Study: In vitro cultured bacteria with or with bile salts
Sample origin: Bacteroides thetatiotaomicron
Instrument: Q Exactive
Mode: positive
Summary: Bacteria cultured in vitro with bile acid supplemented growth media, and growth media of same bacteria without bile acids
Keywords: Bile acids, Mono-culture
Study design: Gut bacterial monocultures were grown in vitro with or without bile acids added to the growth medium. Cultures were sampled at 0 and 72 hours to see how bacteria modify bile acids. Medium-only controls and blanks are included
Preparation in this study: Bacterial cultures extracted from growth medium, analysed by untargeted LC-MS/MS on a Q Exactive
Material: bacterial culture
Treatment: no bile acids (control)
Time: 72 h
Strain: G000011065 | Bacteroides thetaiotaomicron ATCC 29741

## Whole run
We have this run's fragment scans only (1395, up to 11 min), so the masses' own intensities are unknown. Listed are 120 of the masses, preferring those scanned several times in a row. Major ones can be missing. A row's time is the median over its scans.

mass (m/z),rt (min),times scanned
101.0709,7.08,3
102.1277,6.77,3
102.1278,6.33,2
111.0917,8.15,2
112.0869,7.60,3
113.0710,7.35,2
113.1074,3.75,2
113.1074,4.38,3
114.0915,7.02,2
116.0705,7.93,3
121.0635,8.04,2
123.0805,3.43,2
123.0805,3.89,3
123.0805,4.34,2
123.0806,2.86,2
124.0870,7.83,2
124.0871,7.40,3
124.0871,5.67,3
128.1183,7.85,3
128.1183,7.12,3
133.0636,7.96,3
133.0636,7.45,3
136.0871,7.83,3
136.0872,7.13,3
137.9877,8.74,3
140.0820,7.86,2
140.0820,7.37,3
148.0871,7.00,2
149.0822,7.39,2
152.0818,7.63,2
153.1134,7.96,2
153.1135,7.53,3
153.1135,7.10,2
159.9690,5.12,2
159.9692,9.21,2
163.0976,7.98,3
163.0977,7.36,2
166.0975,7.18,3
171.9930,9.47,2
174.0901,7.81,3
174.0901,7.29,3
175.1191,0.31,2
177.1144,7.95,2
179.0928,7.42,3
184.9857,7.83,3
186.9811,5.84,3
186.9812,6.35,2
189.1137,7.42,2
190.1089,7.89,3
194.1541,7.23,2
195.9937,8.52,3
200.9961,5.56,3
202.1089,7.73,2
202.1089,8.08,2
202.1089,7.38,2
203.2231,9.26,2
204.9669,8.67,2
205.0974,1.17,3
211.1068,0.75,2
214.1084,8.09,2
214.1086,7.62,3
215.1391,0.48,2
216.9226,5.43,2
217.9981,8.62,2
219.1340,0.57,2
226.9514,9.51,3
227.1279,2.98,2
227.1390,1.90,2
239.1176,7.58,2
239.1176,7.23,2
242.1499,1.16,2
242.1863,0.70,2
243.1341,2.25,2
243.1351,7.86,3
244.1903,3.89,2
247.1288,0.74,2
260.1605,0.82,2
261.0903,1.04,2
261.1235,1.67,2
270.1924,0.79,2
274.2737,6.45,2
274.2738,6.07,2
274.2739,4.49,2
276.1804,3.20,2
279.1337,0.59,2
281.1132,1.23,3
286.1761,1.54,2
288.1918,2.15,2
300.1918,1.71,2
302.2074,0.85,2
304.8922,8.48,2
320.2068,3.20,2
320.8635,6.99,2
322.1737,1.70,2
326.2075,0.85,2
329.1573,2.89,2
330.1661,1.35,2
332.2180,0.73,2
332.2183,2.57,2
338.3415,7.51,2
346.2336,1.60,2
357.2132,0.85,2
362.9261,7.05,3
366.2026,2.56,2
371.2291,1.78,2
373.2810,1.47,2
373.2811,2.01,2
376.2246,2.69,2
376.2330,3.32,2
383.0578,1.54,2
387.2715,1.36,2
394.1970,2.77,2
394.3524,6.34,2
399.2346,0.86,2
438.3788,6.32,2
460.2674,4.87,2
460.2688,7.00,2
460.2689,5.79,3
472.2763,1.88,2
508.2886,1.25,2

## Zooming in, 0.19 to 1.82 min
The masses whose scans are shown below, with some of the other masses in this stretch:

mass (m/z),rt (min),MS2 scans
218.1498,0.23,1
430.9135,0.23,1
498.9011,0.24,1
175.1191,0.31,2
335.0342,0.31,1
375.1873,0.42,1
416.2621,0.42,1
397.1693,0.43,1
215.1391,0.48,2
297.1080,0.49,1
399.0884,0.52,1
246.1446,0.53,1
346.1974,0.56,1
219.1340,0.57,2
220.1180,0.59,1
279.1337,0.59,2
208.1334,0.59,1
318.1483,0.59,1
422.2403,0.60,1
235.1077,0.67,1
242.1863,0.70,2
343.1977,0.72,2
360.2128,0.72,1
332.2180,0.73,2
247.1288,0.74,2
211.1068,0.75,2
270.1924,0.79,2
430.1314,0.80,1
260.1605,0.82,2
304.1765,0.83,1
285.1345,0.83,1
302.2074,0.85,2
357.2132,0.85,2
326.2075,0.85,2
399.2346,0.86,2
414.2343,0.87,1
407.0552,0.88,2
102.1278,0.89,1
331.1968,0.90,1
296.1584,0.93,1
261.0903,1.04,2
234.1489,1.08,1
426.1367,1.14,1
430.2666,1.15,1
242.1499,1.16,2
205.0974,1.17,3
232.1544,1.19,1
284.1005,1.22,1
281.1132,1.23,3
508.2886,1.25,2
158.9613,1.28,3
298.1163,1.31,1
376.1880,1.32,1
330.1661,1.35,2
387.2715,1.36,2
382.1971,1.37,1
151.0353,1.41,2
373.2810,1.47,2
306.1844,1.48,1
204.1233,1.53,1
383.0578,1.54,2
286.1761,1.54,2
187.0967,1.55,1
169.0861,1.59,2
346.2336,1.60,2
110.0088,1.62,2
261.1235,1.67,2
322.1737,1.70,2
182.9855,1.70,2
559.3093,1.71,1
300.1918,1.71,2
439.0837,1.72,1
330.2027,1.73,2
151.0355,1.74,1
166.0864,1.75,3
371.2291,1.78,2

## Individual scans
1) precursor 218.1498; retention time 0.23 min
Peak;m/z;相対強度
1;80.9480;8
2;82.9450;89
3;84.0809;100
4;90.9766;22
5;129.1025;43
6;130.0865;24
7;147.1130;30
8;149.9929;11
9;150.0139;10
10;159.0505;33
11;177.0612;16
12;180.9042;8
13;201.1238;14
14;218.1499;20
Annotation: Composition C9H20N3O3+; not identified further. Likely class: Carboxylic acids and derivatives.
Peak formulas, by exact mass: 218.1499: C9H20N3O3+ (precursor); 201.1238: C9H17N2O3+ (NH3 lost); 147.1130: C6H15N2O2+ (C3H5NO lost); 130.0865: C6H12NO2+ (C3H8N2O lost); 129.1025: C6H13N2O+ (C3H7NO2 lost); 84.0809: C5H10N+

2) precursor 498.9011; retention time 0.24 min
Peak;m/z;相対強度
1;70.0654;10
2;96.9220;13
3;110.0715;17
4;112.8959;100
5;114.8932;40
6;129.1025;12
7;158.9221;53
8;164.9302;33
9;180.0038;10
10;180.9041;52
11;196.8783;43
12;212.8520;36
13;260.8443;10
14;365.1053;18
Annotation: Likely salt cluster ion.

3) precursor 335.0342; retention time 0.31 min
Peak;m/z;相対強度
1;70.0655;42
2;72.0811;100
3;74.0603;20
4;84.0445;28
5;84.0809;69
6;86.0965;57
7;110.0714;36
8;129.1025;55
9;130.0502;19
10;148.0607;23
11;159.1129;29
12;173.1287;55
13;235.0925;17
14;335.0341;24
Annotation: C9H16N2NaO6S2+; most likely C9H16N2O6S2 as [M+Na]+. No structure assigned. Likely class: Carboxylic acids and derivatives. Another ion of the same compound would help confirm this.
Peak formulas, by exact mass: 335.0341: C9H16N2NaO6S2+ (precursor); 235.0925: C8H15N2O6+ (CHNaS2 lost); 159.1129: C7H15N2O2+; 148.0607: C5H10NO4+; 130.0502: C5H8NO3+; 129.1025: C6H13N2O+; 86.0965: C5H12N+; 84.0809: C5H10N+; 84.0445: C4H6NO+; 74.0603: C3H8NO+; 72.0811: C4H10N+; 70.0655: C4H8N+

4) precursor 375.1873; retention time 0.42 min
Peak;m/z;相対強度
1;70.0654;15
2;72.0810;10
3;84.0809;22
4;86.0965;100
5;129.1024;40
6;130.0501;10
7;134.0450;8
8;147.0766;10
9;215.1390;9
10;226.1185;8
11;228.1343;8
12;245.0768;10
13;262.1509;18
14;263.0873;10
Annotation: Tentatively Ile-Glu-Asn, CCC(C)C(N)C(=O)NC(CCC(=O)O)C(=O)NC(CC(N)=O)C(=O)O or a related isomer (C15H26N4O7, [M+H]+).
Peak formulas, by exact mass: 263.0873: C9H15N2O7+; 245.0768: C9H13N2O6+; 228.1343: C10H18N3O3+; 226.1185: C10H16N3O3+; 215.1390: C10H19N2O3+; 147.0766: C5H11N2O3+; 134.0450: C4H8NO4+; 130.0501: C5H8NO3+; 129.1024: C6H13N2O+; 86.0965: C5H12N+; 84.0809: C5H10N+; 72.0810: C4H10N+; 70.0654: C4H8N+

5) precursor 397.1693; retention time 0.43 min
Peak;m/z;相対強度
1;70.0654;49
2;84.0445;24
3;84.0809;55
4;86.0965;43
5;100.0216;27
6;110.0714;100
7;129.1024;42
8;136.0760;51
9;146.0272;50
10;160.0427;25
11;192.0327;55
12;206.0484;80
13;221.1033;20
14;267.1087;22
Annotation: Appears at about the same time as scan 4, and together they fit one molecule, C15H26N4O7, as [M+H]+ there and [M+Na]+ here. Going by this scan only: By mass alone: 136.0760 C8H10NO+, 129.1024 C6H13N2O+, 110.0714 C5H8N3+, 86.0965 C5H12N+, 84.0809 C5H10N+, 84.0445 C4H6NO+, 70.0654 C4H8N+. Possible markers: 136.0760 (tyrosine immonium), 110.0714 (histidine immonium), 86.0965 (leucine or isoleucine immonium). Candidate ion formulas, none certain: C21H25N4O2S+, score 0.48.

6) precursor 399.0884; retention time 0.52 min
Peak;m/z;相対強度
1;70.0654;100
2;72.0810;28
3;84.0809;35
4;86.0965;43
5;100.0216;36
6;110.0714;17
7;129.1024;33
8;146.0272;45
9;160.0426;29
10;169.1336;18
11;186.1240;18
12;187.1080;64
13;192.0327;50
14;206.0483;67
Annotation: By mass alone: 169.1336 C9H17N2O+, 129.1024 C6H13N2O+, 110.0714 C5H8N3+, 86.0965 C5H12N+, 84.0809 C5H10N+, 72.0810 C4H10N+, 70.0654 C4H8N+. Possible markers: 110.0714 (histidine immonium), 86.0965 (leucine or isoleucine immonium), 84.0809 (lysine or pipecolate immonium). Candidate ion formulas, none certain: C16H20ClN4O4S+, score 0.24.

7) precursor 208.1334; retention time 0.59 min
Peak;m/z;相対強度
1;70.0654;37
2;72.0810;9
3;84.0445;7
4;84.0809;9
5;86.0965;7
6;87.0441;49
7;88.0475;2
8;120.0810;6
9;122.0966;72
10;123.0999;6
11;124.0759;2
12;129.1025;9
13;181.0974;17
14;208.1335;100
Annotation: Composition C12H18NO2+; not identified further.
Peak formulas, by exact mass: 208.1335: C12H18NO2+ (precursor); 122.0966: C8H12N+ (C4H6O2 lost); 120.0810: C8H10N+ (C4H8O2 lost); 87.0441: C4H7O2+; 86.0965: C5H12N+; 84.0809: C5H10N+; 84.0445: C4H6NO+; 72.0810: C4H10N+; 70.0654: C4H8N+

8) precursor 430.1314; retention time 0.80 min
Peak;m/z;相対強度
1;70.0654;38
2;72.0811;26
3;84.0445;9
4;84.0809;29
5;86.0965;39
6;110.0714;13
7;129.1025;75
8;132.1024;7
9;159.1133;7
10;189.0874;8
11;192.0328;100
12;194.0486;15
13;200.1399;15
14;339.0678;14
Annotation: Losses from the precursor: C3H9NO2 to 339.0678. By mass alone: 159.1133 C7H15N2O2+, 132.1024 C6H14NO2+, 129.1025 C6H13N2O+, 110.0714 C5H8N3+, 86.0965 C5H12N+, 84.0809 C5H10N+, 84.0445 C4H6NO+, 72.0811 C4H10N+, 70.0654 C4H8N+. Possible markers: 86.0965 (leucine or isoleucine immonium), 84.0809 (lysine or pipecolate immonium), 70.0654 (proline immonium).

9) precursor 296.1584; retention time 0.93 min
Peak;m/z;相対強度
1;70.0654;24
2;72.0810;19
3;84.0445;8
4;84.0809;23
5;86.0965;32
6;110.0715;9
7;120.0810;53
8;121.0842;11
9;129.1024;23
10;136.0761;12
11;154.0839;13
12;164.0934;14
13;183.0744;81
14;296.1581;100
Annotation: C12H23N3NaO4+; most likely C12H23N3O4 as [M+Na]+. No structure assigned.
Peak formulas, by exact mass: 296.1581: C12H23N3NaO4+ (precursor); 183.0744: C6H12N2NaO3+; 154.0839: C6H13NNaO2+; 136.0761: C8H10NO+; 129.1024: C6H13N2O+; 120.0810: C8H10N+; 110.0715: C5H8N3+; 86.0965: C5H12N+; 84.0809: C5H10N+; 84.0445: C4H6NO+; 72.0810: C4H10N+; 70.0654: C4H8N+

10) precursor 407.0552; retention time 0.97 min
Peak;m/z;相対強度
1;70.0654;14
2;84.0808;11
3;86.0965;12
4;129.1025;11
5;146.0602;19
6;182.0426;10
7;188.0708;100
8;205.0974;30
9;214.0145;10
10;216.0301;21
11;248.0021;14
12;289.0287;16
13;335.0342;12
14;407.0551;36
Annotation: C12H20N2NaO8S2+; most likely C12H20N2O8S2 as [M+Na]+. No structure assigned. Another ion of the same compound would help confirm this.
Peak formulas, by exact mass: 407.0551: C12H20N2NaO8S2+ (precursor); 335.0342: C9H16N2NaO6S2+ (C3H4O2 lost); 289.0287: C8H14N2NaO4S2+; 205.0974: C11H13N2O2+; 182.0426: C6H9NNaO4+; 146.0602: C9H8NO+; 129.1025: C6H13N2O+; 86.0965: C5H12N+; 84.0808: C5H10N+; 70.0654: C4H8N+

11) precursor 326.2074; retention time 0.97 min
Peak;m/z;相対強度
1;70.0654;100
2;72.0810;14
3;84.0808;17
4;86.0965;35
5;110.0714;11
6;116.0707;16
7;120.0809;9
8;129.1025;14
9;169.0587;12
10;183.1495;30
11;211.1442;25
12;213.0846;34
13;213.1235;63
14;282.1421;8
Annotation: Tentatively Ile-Pro-Pro, CCC(C)C(N)C(=O)N1CCCC1C(=O)N1CCCC1C(=O)O or a related isomer (C16H27N3O4, [M+H]+). Likely class: Polypeptides.
Peak formulas, by exact mass: 213.1235: C10H17N2O3+; 211.1442: C11H19N2O2+; 183.1495: C10H19N2O+; 129.1025: C6H13N2O+; 120.0809: C8H10N+; 116.0707: C5H10NO2+; 110.0714: C5H8N3+; 86.0965: C5H12N+; 84.0808: C5H10N+; 72.0810: C4H10N+; 70.0654: C4H8N+

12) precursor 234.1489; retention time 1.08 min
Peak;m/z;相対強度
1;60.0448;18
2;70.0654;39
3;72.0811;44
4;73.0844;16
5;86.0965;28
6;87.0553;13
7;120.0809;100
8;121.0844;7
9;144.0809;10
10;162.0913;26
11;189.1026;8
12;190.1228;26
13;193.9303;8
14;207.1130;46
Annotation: Composition C14H20NO2+; not identified further.
Peak formulas, by exact mass: 190.1228: C12H16NO+ (C2H4O lost); 162.0913: C10H12NO+ (C4H8O lost); 144.0809: C10H10N+ (C4H10O2 lost); 120.0809: C8H10N+; 86.0965: C5H12N+; 72.0811: C4H10N+; 70.0654: C4H8N+; 60.0448: C2H6NO+

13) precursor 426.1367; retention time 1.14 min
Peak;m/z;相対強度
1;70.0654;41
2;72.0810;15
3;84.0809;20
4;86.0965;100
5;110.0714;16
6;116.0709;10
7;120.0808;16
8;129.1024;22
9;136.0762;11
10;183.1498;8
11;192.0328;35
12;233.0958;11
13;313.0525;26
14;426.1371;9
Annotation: By mass alone: 136.0762 C8H10NO+, 129.1024 C6H13N2O+, 120.0808 C8H10N+, 116.0709 C5H10NO2+, 110.0714 C5H8N3+, 86.0965 C5H12N+, 84.0809 C5H10N+, 72.0810 C4H10N+, 70.0654 C4H8N+. Possible markers: 120.0808 (phenylalanine immonium), 110.0714 (histidine immonium), 86.0965 (leucine or isoleucine immonium).

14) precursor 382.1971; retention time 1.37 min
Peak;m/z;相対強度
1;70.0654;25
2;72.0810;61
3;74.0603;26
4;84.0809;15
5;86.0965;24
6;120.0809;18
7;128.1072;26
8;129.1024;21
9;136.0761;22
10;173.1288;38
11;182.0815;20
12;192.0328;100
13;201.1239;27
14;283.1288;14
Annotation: C18H28N3O6+; most likely C18H27N3O6 as [M+H]+. No structure assigned.
Chance of each structure for C18H27N3O6 [M+H]+: Val-Thr-Tyr, CC(C)C(N)C(=O)NC(C(=O)NC(Cc1ccc(O)cc1)C(=O)O)C(C)O 52%; Thr-Val-Tyr, CC(C)C(NC(=O)C(N)C(C)O)C(=O)NC(Cc1ccc(O)cc1)C(=O)O 3%; none of these 45%
Peak formulas, by exact mass: 283.1288: C13H19N2O5+ (C5H9NO lost); 201.1239: C9H17N2O3+; 182.0815: C9H12NO3+; 173.1288: C8H17N2O2+; 136.0761: C8H10NO+; 129.1024: C6H13N2O+; 128.1072: C7H14NO+; 120.0809: C8H10N+; 86.0965: C5H12N+; 84.0809: C5H10N+; 74.0603: C3H8NO+; 72.0810: C4H10N+; 70.0654: C4H8N+

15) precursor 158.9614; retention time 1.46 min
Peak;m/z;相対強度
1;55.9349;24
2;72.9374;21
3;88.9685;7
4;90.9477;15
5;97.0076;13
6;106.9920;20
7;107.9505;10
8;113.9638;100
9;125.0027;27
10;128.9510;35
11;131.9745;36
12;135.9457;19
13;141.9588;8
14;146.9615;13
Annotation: Likely salt cluster ion.

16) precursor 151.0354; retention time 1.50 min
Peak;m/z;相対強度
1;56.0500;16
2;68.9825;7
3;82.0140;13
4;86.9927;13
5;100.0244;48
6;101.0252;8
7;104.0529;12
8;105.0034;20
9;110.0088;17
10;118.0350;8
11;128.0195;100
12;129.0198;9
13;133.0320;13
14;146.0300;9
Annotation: Likely magnesium adduct ion: MgC5H7N2O2+.

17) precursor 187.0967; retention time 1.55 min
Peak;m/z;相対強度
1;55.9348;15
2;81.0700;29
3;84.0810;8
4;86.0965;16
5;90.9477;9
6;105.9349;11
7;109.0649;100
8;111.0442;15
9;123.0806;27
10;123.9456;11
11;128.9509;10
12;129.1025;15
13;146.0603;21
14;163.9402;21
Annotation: Losses from the precursor: CH2O2 + H2O to 123.0806. By mass alone: 129.1025 C6H13N2O+, 123.0806 C8H11O+, 111.0442 C6H7O2+, 109.0649 C7H9O+, 84.0810 C5H10N+, 81.0700 C6H9+.

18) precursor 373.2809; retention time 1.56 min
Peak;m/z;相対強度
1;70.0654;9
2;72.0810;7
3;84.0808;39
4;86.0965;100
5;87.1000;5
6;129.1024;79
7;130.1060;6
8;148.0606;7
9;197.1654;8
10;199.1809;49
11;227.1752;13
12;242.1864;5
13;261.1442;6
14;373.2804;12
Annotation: C18H37N4O4+; most likely C18H36N4O4 as [M+H]+. No structure assigned. Likely class: Polypeptides.
Chance of each structure for C18H36N4O4 [M+H]+: Lys-Leu-Leu, CC(C)CC(NC(=O)C(CC(C)C)NC(=O)C(N)CCCCN)C(=O)O 8%; Lys-Leu-Ile, CCC(C)C(NC(=O)C(CC(C)C)NC(=O)C(N)CCCCN)C(=O)O 4%; Lys-Ile-Leu, CCC(C)C(NC(=O)C(N)CCCCN)C(=O)NC(CC(C)C)C(=O)O 4%; Lys-Ile-Ile, CCC(C)C(NC(=O)C(NC(=O)C(N)CCCCN)C(C)CC)C(=O)O 4%; none of these 80%
Peak formulas, by exact mass: 373.2804: C18H37N4O4+ (precursor); 242.1864: C12H24N3O2+; 227.1752: C12H23N2O2+; 199.1809: C11H23N2O+; 197.1654: C11H21N2O+; 148.0606: C5H10NO4+; 129.1024: C6H13N2O+; 86.0965: C5H12N+; 84.0808: C5H10N+; 72.0810: C4H10N+; 70.0654: C4H8N+

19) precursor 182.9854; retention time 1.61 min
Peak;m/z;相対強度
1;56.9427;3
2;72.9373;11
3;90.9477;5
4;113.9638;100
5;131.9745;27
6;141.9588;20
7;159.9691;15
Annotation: Likely inorganic or metal-containing ion.

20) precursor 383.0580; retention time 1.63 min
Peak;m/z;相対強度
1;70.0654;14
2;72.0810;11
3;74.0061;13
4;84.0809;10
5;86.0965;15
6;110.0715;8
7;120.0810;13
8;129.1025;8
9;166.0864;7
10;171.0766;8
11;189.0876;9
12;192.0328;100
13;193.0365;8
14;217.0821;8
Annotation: The ion at 192.0328 would be the monomer if this is a proton-bound dimer. By mass alone: 171.0766 C7H11N2O3+, 129.1025 C6H13N2O+, 120.0810 C8H10N+, 110.0715 C5H8N3+, 86.0965 C5H12N+, 84.0809 C5H10N+, 72.0810 C4H10N+, 70.0654 C4H8N+. Candidate ion formulas, none certain: C12H19N2O8S2+, score 0.41.

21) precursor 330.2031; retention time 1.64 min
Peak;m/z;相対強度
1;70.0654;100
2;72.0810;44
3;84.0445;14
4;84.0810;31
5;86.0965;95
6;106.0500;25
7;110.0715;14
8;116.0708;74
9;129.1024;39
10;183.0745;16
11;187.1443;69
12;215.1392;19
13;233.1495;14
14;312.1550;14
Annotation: C15H28N3O5+; most likely C15H27N3O5 as [M+H]+. No structure assigned. Likely class: Carboxylic acids and derivatives.
Chance of each structure for C15H27N3O5 [M+H]+: Thr-Ile-Pro, CCC(C)C(NC(=O)C(N)C(C)O)C(=O)N1CCCC1C(=O)O 10%; Thr-Leu-Pro, CC(C)CC(NC(=O)C(N)C(C)O)C(=O)N1CCCC1C(=O)O 7%; none of these 83%
Peak formulas, by exact mass: 233.1495: C10H21N2O4+ (C5H7NO lost); 215.1392: C10H19N2O3+; 187.1443: C9H19N2O2+; 129.1024: C6H13N2O+; 116.0708: C5H10NO2+; 110.0715: C5H8N3+; 106.0500: C3H8NO3+; 86.0965: C5H12N+; 84.0810: C5H10N+; 84.0445: C4H6NO+; 72.0810: C4H10N+; 70.0654: C4H8N+

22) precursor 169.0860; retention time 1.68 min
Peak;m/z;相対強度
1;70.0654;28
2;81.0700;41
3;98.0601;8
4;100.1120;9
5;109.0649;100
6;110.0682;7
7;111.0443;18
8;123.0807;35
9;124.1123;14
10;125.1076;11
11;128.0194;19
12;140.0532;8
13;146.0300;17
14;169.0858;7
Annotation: Losses from the precursor: CH2O2 to 123.0807, C2H4O2 to 109.0649. By mass alone: 123.0807 C8H11O+, 111.0443 C6H7O2+, 109.0649 C7H9O+, 98.0601 C5H8NO+, 81.0700 C6H9+.

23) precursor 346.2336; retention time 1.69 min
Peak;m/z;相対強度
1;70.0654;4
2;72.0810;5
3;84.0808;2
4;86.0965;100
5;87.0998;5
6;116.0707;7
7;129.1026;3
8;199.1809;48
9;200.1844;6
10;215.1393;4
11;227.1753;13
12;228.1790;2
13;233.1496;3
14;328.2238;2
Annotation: Tentatively Leu-Leu-Thr, CC(C)CC(N)C(=O)NC(CC(C)C)C(=O)NC(C(=O)O)C(C)O or a related isomer (C16H31N3O5, [M+H]+). Likely class: Polypeptides.
Peak formulas, by exact mass: 227.1753: C12H23N2O2+; 199.1809: C11H23N2O+; 116.0707: C5H10NO2+; 86.0965: C5H12N+; 72.0810: C4H10N+

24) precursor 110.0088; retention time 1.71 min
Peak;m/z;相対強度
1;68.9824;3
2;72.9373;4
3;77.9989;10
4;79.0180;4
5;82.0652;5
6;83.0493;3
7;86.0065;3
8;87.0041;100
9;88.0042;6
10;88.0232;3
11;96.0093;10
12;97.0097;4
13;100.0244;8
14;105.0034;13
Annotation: Likely magnesium adduct ion: MgC3H4NO2+.

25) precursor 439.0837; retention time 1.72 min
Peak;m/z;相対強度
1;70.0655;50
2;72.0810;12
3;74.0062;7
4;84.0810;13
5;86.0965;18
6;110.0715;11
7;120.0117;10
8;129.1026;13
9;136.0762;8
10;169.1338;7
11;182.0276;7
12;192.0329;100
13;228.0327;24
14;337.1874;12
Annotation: By mass alone: 169.1338 C9H17N2O+, 136.0762 C8H10NO+, 129.1026 C6H13N2O+, 110.0715 C5H8N3+, 86.0965 C5H12N+, 84.0810 C5H10N+, 72.0810 C4H10N+, 70.0655 C4H8N+. Possible markers: 86.0965 (leucine or isoleucine immonium), 70.0655 (proline immonium). Candidate ion formulas, none certain: C15H23N2O9S2+, score 0.40.

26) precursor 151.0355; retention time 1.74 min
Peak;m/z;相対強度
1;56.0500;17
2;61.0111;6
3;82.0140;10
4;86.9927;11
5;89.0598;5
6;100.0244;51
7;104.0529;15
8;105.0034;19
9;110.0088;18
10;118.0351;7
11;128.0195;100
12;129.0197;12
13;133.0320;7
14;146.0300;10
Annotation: Likely magnesium adduct ion: MgC5H7N2O2+.

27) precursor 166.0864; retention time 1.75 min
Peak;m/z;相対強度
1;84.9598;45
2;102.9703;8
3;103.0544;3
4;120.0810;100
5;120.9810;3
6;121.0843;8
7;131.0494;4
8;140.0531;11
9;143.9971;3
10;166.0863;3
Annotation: Tentatively Phenylalanine, NC(Cc1ccccc1)C(=O)O (C9H11NO2, [M+H]+).
Chance of each structure for C9H11NO2 [M+H]+: Phenylalanine, NC(Cc1ccccc1)C(=O)O 50%; none of these 50%
Peak formulas, by exact mass: 166.0863: C9H12NO2+ (precursor); 120.0810: C8H10N+ (CH2O2 lost)

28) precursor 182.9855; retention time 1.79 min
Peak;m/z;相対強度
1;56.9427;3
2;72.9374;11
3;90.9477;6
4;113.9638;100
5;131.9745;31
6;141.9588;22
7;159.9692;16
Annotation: Likely inorganic or metal-containing ion.

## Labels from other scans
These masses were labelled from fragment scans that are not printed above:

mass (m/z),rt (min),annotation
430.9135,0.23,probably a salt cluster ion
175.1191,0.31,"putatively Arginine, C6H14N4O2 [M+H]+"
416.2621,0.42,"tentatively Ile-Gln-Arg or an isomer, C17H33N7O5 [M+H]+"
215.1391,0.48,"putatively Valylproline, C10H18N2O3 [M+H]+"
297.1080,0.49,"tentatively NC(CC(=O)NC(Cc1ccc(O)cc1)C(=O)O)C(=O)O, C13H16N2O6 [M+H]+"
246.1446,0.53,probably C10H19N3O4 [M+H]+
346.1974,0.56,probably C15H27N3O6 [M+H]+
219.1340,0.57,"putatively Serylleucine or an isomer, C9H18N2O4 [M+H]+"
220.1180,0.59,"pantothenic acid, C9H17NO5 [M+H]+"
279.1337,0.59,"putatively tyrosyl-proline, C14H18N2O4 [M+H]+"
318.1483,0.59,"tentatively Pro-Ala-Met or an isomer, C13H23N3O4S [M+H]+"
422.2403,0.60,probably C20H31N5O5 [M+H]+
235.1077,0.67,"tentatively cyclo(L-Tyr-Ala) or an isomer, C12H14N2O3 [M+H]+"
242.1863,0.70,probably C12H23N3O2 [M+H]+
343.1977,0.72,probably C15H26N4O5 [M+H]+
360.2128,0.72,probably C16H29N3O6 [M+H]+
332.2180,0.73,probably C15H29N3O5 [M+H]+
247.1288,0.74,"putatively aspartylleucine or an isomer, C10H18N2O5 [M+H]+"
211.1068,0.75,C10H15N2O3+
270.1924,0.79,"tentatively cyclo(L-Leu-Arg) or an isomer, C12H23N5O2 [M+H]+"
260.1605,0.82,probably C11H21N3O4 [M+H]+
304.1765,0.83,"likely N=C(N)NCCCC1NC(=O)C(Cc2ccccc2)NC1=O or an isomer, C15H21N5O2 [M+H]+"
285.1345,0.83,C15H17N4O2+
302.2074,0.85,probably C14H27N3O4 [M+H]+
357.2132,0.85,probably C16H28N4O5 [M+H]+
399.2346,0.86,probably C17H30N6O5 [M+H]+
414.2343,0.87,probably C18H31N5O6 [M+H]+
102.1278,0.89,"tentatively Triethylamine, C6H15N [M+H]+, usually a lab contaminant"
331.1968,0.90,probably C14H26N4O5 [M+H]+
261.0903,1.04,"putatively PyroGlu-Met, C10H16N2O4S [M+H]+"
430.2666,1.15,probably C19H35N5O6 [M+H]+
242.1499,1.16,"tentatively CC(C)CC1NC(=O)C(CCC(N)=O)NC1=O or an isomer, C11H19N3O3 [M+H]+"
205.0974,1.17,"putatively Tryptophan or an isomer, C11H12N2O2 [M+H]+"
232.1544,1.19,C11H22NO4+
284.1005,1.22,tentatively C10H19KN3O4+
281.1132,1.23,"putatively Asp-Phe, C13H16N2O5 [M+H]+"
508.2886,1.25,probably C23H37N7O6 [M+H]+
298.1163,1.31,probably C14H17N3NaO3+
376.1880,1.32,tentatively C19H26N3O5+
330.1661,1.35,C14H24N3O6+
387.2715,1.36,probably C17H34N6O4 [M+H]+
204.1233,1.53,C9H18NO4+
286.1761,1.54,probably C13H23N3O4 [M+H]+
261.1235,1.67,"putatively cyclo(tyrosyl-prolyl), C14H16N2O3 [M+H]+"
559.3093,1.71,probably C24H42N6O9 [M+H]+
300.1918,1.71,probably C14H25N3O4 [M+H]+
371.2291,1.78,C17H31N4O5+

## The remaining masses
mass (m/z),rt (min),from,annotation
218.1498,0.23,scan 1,C9H20N3O3+
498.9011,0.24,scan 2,probably a salt cluster ion
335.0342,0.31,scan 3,probably C9H16N2O6S2 [M+Na]+
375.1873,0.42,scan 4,"tentatively Ile-Glu-Asn or an isomer, C15H26N4O7 [M+H]+"
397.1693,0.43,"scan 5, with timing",probably [M+Na]+ of the molecule that gives 375.1873 (tentatively Ile-Glu-Asn or an isomer)
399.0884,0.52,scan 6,unknown
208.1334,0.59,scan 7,C12H18NO2+
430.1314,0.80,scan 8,unknown
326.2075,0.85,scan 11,"tentatively Ile-Pro-Pro or an isomer, C16H27N3O4 [M+H]+"
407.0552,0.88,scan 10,probably C12H20N2O8S2 [M+Na]+
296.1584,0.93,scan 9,probably C12H23N3O4 [M+Na]+
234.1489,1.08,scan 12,C14H20NO2+
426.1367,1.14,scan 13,unknown
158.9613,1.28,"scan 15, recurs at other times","probably a salt cluster ion (perhaps background, or a peak's tail)"
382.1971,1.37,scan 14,probably C18H27N3O6 [M+H]+
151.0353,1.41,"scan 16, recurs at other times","probably a magnesium adduct ion (perhaps background, or a peak's tail)"
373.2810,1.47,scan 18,probably C18H36N4O4 [M+H]+
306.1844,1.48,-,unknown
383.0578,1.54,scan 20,unknown
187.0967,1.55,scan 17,unknown
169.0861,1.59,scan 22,unknown
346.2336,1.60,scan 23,"tentatively Leu-Leu-Thr or an isomer, C16H31N3O5 [M+H]+"
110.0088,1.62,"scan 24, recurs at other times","probably a magnesium adduct ion (perhaps background, or a peak's tail)"
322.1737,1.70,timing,probably [M+Na]+ of the molecule that gives 300.1918 (C14H25N3O4)
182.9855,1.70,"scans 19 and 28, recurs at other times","probably an inorganic or metal-containing ion (perhaps background, or a peak's tail)"
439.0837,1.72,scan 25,unknown
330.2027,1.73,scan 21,probably C15H27N3O5 [M+H]+
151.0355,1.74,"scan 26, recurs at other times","probably a magnesium adduct ion (perhaps background, or a peak's tail)"
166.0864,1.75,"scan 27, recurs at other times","tentatively Phenylalanine, C9H11NO2 [M+H]+ (perhaps background, or a peak's tail)"

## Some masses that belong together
- At 0.42 min, 2 masses probably come from one molecule, tentatively Ile-Glu-Asn or an isomer (C15H26N4O7): 375.1873 [M+H]+ and 397.1693 [M+Na]+.
- At 1.71 min, 2 masses probably come from one molecule, C14H25N3O4: 300.1918 [M+H]+ and 322.1737 [M+Na]+.